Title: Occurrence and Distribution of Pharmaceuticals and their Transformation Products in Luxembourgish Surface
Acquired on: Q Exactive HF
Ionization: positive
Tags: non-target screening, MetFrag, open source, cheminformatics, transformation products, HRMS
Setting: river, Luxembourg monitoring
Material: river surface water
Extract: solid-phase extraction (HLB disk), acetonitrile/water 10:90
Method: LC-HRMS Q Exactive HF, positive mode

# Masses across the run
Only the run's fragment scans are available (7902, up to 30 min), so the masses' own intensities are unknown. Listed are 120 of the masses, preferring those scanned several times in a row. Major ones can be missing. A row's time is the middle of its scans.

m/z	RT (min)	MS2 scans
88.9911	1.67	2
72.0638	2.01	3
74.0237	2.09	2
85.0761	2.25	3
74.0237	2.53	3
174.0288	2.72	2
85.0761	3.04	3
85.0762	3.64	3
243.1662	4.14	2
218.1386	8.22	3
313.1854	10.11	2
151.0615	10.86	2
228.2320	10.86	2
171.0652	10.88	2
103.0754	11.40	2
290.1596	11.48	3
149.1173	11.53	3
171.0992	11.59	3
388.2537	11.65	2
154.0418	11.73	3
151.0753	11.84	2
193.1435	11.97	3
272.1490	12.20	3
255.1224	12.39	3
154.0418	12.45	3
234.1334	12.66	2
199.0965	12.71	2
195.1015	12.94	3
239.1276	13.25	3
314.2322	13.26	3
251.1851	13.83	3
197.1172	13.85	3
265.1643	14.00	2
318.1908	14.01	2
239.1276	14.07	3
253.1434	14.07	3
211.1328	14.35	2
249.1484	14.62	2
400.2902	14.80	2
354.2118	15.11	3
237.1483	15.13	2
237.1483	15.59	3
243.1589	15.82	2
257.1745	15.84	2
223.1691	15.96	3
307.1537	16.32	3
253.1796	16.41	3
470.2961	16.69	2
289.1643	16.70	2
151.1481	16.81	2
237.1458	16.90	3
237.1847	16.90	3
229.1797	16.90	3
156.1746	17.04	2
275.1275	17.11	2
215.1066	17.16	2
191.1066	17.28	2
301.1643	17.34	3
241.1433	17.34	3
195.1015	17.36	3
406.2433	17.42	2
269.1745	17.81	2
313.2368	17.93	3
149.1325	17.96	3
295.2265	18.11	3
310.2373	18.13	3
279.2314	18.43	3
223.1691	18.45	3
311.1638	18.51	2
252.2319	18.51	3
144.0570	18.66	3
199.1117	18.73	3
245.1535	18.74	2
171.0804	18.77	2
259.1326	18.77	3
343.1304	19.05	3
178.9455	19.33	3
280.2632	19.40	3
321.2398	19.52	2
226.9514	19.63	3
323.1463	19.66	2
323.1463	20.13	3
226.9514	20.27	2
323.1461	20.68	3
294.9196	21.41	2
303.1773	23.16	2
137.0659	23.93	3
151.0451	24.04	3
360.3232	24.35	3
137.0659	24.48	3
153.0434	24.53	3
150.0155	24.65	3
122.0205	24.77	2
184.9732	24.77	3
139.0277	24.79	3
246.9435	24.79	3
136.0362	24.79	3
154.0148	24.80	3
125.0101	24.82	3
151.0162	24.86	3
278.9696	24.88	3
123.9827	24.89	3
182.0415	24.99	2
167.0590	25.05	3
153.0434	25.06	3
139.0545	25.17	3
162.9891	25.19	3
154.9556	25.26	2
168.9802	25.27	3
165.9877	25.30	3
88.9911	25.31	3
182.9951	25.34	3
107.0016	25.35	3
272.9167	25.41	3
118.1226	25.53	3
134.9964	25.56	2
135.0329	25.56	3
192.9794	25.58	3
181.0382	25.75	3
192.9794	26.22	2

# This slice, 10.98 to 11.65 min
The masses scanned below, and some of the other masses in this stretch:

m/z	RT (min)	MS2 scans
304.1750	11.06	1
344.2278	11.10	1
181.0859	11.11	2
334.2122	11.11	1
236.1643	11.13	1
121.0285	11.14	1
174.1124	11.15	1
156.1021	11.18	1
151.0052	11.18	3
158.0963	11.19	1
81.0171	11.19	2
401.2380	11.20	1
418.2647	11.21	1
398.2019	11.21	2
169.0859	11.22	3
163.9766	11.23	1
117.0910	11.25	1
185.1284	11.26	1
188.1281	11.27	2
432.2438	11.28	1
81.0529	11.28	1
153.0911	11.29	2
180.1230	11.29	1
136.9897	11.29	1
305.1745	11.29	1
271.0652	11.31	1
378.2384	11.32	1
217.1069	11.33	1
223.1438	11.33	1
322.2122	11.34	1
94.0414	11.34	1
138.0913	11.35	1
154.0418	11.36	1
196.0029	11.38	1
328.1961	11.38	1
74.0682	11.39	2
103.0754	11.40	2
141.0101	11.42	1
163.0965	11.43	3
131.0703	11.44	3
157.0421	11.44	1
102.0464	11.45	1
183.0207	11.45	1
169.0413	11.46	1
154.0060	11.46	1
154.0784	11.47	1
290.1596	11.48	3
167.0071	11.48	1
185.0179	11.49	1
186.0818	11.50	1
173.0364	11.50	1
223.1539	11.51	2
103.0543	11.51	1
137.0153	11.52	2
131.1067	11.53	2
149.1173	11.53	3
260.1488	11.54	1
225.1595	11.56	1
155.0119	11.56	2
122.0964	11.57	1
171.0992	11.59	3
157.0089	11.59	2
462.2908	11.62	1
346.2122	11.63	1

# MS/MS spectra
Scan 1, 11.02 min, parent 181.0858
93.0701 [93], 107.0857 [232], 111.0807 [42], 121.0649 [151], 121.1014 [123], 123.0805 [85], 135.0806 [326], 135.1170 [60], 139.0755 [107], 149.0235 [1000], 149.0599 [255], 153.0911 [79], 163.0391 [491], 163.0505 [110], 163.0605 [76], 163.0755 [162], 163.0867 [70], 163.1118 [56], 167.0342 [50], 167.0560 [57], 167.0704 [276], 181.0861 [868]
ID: Ion formula C10H13O3+; adduct and structure open.
Fragment ions:
93.0701 = C7H9+ (C3H4O3 lost)
107.0857 = C8H11+ (C2H2O3 lost)
111.0807 = C7H11O+ (C3H2O2 lost)
121.0649 = C8H9O+ (C2H4O2 lost)
123.0805 = C8H11O+ (C2H2O2 lost)
135.0806 = C9H11O+ (CH2O2 lost)
139.0755 = C8H11O2+ (C2H2O lost)
149.0599 = C9H9O2+ (CH4O lost)
153.0911 = C9H13O2+ (CO lost)
163.0755 = C10H11O2+ (H2O lost)
167.0704 = C9H11O3+ (CH2 lost)
181.0861 = C10H13O3+ precursor

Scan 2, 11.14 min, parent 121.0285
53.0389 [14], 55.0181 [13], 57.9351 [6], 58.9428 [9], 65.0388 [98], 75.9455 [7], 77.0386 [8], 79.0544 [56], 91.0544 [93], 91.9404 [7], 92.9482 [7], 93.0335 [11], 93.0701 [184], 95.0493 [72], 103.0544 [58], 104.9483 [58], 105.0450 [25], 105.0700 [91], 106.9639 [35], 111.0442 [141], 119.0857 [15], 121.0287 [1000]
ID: Ion formula C7H5O2+; adduct and structure open.

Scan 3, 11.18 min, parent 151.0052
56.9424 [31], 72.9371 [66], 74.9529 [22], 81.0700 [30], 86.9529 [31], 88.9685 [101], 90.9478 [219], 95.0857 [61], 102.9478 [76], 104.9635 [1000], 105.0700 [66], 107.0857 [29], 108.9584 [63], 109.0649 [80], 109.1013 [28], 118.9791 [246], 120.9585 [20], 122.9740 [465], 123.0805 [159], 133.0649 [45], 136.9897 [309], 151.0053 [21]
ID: Likely inorganic or metal-containing ion.

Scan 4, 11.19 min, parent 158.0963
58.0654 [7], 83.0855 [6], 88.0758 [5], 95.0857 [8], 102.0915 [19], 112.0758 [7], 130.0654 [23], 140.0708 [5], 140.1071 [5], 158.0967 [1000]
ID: Best ion formula, uncertain: C11H12N+.

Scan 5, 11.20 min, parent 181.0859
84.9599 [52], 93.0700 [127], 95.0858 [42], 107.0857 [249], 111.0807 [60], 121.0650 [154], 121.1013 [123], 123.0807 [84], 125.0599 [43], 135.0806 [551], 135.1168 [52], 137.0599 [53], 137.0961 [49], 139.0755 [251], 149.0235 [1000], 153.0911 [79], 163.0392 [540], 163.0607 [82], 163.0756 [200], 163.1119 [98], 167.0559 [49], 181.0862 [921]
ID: Ion formula C10H13O3+; adduct and structure open.
Fragment ions:
93.0700 = C7H9+ (C3H4O3 lost)
95.0858 = C7H11+ (C3H2O3 lost)
107.0857 = C8H11+ (C2H2O3 lost)
111.0807 = C7H11O+ (C3H2O2 lost)
121.0650 = C8H9O+ (C2H4O2 lost)
123.0807 = C8H11O+ (C2H2O2 lost)
125.0599 = C7H9O2+ (C3H4O lost)
135.0806 = C9H11O+ (CH2O2 lost)
137.0599 = C8H9O2+ (C2H4O lost)
137.0961 = C9H13O+ (CO2 lost)
139.0755 = C8H11O2+ (C2H2O lost)
153.0911 = C9H13O2+ (CO lost)
163.0756 = C10H11O2+ (H2O lost)
181.0862 = C10H13O3+ precursor

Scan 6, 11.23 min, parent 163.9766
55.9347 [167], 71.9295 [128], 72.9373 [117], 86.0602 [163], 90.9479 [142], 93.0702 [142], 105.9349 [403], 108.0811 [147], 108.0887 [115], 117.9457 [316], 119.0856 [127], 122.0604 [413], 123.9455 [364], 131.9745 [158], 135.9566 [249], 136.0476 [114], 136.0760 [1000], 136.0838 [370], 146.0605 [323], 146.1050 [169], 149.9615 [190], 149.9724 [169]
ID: Likely inorganic or metal-containing ion.

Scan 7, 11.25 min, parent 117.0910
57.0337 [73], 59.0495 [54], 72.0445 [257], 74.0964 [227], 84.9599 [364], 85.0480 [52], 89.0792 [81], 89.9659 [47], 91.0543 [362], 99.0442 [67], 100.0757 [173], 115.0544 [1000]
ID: C6H13O2+; most likely C6H12O2 as [M+H]+. No structure assigned.

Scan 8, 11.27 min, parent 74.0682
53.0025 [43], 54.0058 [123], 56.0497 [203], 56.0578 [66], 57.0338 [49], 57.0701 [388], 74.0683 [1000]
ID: Ion formula C4H9O+; adduct and structure open. What was isolated is the M+1 isotope of that ion.

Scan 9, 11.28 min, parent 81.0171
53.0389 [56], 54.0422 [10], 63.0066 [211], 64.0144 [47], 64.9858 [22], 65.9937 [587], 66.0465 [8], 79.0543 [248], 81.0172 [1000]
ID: Precursor loses H2O to 63.0066. No confident formula. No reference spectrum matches.

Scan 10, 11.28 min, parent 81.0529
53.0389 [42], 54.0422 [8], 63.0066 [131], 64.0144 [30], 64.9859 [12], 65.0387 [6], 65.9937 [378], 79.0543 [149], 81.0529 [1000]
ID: Best ion formula, uncertain: C5H6N+. What was isolated is the M+1 isotope of that ion.

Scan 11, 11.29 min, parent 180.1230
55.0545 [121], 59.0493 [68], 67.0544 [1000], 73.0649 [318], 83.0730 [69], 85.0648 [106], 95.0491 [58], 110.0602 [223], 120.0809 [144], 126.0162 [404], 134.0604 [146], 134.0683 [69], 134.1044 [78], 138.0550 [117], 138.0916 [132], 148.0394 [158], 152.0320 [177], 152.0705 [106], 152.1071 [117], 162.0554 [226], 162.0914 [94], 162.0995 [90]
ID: Best ion formula, uncertain: C7H18NO4+.
Fragment ions:
55.0545 = C4H7+
59.0493 = C3H7O+
67.0544 = C5H7+
73.0649 = C4H9O+
85.0648 = C5H9O+
95.0491 = C6H7O+
110.0602 = C6H8NO+

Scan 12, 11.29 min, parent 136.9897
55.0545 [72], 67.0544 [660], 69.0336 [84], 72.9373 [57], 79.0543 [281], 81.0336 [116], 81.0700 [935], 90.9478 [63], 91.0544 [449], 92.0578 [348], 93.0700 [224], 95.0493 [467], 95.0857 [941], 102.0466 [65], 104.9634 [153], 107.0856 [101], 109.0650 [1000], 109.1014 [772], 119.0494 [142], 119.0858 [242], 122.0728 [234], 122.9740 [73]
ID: Precursor loses CH4O to 104.9634. No confident formula. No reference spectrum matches.

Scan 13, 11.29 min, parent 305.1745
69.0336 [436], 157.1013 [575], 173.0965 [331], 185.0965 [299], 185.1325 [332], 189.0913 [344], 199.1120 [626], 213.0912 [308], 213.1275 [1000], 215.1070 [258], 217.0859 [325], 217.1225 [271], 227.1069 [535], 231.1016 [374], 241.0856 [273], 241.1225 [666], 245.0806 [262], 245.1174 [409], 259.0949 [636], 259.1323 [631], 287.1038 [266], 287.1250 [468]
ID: Best ion formula, uncertain: C18H25O4+.
Fragment ions:
69.0336 = C4H5O+
157.1013 = C12H13+
173.0965 = C12H13O+
185.0965 = C13H13O+
185.1325 = C14H17+
189.0913 = C12H13O2+
199.1120 = C14H15O+
213.1275 = C15H17O+ (C3H8O3 lost)
215.1070 = C14H15O2+ (C4H10O2 lost)
217.0859 = C13H13O3+ (C5H12O lost)
217.1225 = C14H17O2+ (C4H8O2 lost)
227.1069 = C15H15O2+
231.1016 = C14H15O3+ (C4H10O lost)
241.1225 = C16H17O2+
245.1174 = C15H17O3+ (C3H8O lost)
259.1323 = C16H19O3+ (C2H6O lost)

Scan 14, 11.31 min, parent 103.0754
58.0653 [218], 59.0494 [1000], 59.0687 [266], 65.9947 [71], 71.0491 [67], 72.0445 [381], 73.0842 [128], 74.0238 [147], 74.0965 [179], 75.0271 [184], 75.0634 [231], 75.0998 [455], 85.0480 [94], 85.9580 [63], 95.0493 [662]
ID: C5H11O2+; most likely C5H10O2 as [M+H]+. No structure assigned.

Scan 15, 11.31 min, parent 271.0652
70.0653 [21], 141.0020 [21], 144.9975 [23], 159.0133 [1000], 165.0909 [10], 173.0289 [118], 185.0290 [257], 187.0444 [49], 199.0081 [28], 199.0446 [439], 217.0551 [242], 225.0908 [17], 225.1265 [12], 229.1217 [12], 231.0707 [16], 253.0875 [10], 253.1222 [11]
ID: Ranked ion formulas (unconfirmed): C13H11N4OS+, score 0.59. If right, neutral C13H10N4OS, [M+H]+. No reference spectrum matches.

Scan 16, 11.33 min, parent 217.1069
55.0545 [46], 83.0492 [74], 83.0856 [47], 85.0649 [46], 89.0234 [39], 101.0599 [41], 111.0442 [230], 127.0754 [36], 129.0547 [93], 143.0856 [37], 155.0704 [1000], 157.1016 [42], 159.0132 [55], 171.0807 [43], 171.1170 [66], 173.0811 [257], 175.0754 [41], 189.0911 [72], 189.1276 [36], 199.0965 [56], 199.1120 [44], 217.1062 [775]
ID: [M+H]+ of C10H16O5; a weak lead is Lactone G (AA-DEG), O=C1CCCCC(=O)OCCOCCO1 or something close to it.
Structure candidates for C10H16O5 [M+H]+, most likely first:
Lactone G (AA-DEG), O=C1CCCCC(=O)OCCOCCO1 45%
something else 55%
Fragment ions:
55.0545 = C4H7+
83.0492 = C5H7O+
83.0856 = C6H11+
85.0649 = C5H9O+
101.0599 = C5H9O2+
111.0442 = C6H7O2+
129.0547 = C6H9O3+ (C4H8O2 lost)
155.0704 = C8H11O3+ (C2H6O2 lost)
173.0811 = C8H13O4+ (C2H4O lost)
199.0965 = C10H15O4+ (H2O lost)
217.1062 = C10H17O5+ precursor

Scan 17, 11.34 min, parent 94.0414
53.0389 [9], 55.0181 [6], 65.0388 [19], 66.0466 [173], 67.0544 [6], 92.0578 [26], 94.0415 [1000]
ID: Precursor loses CO to 66.0466. Fragments with one fitting formula: 65.0388 C5H5+, 53.0389 C4H5+. No confident formula. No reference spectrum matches.

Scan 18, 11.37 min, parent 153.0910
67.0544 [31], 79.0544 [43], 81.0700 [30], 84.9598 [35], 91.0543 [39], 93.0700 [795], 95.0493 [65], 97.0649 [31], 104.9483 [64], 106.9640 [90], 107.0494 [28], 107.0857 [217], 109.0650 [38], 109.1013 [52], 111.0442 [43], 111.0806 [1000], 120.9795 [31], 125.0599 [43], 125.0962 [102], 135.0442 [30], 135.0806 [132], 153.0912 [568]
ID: Ion formula C9H13O2+; adduct and structure open.
Fragment ions:
79.0544 = C6H7+ (C3H6O2 lost)
93.0700 = C7H9+ (C2H4O2 lost)
95.0493 = C6H7O+ (C3H6O lost)
107.0857 = C8H11+ (CH2O2 lost)
109.1013 = C8H13+ (CO2 lost)
111.0442 = C6H7O2+ (C3H6 lost)
111.0806 = C7H11O+ (C2H2O lost)
125.0599 = C7H9O2+ (C2H4 lost)
125.0962 = C8H13O+ (CO lost)
135.0806 = C9H11O+ (H2O lost)
153.0912 = C9H13O2+ precursor

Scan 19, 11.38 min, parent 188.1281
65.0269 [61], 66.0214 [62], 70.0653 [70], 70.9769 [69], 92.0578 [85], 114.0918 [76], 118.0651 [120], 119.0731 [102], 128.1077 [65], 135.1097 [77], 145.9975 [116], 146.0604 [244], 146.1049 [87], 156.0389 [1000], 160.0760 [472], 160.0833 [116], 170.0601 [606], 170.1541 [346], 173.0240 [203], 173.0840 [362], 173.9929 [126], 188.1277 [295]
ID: Ion formula C9H18NO3+; adduct and structure open. This scan alone may not settle the call.

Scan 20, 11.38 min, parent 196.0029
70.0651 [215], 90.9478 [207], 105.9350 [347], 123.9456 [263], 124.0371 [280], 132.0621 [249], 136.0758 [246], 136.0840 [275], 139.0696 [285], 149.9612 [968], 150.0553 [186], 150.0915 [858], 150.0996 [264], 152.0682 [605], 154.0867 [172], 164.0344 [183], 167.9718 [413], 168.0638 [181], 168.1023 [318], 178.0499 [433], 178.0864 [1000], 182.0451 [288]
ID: Reads as iron adduct ion (FeC4H12O5+). This scan alone may not settle the call.

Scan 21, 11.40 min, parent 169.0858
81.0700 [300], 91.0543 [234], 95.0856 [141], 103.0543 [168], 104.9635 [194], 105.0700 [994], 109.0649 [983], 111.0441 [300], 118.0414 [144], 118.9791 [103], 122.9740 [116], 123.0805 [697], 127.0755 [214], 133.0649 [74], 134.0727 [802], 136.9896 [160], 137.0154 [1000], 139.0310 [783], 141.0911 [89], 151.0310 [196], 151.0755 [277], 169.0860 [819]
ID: C9H13O3+; most likely C9H12O3 as [M+H]+. No structure assigned.
Fragment ions:
81.0700 = C6H9+ (C3H4O3 lost)
91.0543 = C7H7+ (C2H6O3 lost)
95.0856 = C7H11+ (C2H2O3 lost)
103.0543 = C8H7+
105.0700 = C8H9+ (CH2O2 + H2O lost)
109.0649 = C7H9O+ (C2H4O2 lost)
111.0441 = C6H7O2+ (C3H6O lost)
118.0414 = C8H6O+•
123.0805 = C8H11O+ (CH2O2 lost)
127.0755 = C7H11O2+ (C2H2O lost)
133.0649 = C9H9O+ (2 H2O lost)
134.0727 = C9H10O+•
141.0911 = C8H13O2+ (CO lost)
151.0755 = C9H11O2+ (H2O lost)
169.0860 = C9H13O3+ precursor

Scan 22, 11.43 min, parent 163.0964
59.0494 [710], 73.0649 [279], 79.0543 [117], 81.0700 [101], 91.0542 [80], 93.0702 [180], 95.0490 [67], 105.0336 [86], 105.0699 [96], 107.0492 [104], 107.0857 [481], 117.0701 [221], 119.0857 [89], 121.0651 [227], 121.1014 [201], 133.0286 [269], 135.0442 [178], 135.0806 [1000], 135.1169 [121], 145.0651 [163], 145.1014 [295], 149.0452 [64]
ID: Fragments with one fitting formula: 73.0649 C4H9O+, 59.0494 C3H7O+. No confident formula. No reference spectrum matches.

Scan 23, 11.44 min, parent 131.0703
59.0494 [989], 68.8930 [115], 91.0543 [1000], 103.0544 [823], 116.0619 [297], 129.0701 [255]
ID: Best ion formula, uncertain: C6H11O3+. This scan alone may not settle the call.

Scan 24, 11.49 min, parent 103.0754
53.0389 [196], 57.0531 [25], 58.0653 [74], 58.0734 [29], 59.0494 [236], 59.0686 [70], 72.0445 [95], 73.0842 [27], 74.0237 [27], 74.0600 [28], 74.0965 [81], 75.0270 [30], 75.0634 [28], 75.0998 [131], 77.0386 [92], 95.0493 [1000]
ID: C5H11O2+; most likely C5H10O2 as [M+H]+. No structure assigned.

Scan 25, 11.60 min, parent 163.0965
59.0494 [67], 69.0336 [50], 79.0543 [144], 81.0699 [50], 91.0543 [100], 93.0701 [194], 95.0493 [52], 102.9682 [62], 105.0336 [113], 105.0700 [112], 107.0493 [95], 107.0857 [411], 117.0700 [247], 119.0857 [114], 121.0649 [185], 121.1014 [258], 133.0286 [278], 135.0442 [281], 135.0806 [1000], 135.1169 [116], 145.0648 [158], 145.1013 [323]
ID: Fragments with one fitting formula: 59.0494 C3H7O+. No confident formula. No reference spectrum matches.

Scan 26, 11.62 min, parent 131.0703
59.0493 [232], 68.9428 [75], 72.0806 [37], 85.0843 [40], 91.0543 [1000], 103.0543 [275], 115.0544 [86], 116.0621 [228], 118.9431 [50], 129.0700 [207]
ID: Best ion formula, uncertain: C6H11O3+. May be an in-source fragment.

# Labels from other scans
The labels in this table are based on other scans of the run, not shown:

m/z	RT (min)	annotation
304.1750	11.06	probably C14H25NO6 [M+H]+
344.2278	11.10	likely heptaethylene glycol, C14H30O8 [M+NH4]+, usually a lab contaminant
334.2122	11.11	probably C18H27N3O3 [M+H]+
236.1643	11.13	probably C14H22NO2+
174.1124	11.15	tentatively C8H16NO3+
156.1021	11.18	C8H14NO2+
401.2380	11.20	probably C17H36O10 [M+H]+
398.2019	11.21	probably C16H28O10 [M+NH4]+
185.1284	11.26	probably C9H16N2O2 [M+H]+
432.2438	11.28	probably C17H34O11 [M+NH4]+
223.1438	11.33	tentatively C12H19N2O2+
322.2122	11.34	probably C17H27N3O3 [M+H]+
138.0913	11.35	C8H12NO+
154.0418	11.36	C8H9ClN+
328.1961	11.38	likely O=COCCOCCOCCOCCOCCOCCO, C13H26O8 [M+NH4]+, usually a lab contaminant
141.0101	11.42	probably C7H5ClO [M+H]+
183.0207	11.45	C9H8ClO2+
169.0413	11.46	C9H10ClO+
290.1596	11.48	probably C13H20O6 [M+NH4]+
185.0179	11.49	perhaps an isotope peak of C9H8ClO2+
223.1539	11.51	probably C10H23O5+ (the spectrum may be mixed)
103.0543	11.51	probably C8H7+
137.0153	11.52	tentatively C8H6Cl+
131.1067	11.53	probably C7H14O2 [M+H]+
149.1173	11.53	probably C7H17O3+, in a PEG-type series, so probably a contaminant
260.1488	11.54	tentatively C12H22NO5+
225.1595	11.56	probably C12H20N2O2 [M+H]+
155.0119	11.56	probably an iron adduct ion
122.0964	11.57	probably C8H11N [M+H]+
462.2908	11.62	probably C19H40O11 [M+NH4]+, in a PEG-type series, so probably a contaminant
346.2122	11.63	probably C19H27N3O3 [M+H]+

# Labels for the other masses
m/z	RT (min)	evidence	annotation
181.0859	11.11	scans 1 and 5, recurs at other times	C10H13O3+ (perhaps background, or a peak's tail)
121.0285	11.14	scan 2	probably C7H5O2+
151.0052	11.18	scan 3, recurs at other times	probably an inorganic or metal-containing ion (perhaps background, or a peak's tail)
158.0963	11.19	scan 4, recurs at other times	tentatively C11H12N+ (perhaps background, or a peak's tail)
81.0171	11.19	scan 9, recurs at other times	no label (perhaps background, or a peak's tail)
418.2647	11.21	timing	probably [M+NH4]+ of the molecule that gives 401.2380 (C17H36O10)
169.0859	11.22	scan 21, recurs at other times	probably C9H12O3 [M+H]+ (perhaps background, or a peak's tail)
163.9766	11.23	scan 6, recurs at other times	probably an inorganic or metal-containing ion (perhaps background, or a peak's tail)
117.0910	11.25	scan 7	probably C6H12O2 [M+H]+
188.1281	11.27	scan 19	probably C9H18NO3+
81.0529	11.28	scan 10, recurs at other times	perhaps an isotope peak of C5H6N+ (perhaps background, or a peak's tail)
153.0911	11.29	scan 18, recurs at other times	C9H13O2+ (perhaps background, or a peak's tail)
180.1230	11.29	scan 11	tentatively C7H18NO4+
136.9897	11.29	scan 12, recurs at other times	no label (perhaps background, or a peak's tail)
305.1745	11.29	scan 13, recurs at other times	tentatively C18H25O4+ (perhaps background, or a peak's tail)
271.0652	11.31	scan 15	no label
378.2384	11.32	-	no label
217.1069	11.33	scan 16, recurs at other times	tentatively Lactone G (AA-DEG) or an isomer, C10H16O5 [M+H]+, usually a lab contaminant (perhaps background, or a peak's tail)
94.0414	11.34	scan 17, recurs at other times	no label (perhaps background, or a peak's tail)
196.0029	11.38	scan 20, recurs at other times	probably an iron adduct ion (perhaps background, or a peak's tail)
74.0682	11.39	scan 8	perhaps an isotope peak of C4H9O+
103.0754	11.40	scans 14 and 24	probably C5H10O2 [M+H]+
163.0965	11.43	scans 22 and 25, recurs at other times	no label (perhaps background, or a peak's tail)
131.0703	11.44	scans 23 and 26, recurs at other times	tentatively C6H11O3+ (perhaps background, or a peak's tail)
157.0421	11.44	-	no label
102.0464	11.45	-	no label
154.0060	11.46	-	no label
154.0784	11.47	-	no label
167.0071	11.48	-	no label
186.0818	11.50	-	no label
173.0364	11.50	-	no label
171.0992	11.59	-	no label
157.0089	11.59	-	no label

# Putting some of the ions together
- At 11.20 min, 2 masses probably come from one molecule, C17H36O10: 401.2380 [M+H]+ and 418.2647 [M+NH4]+.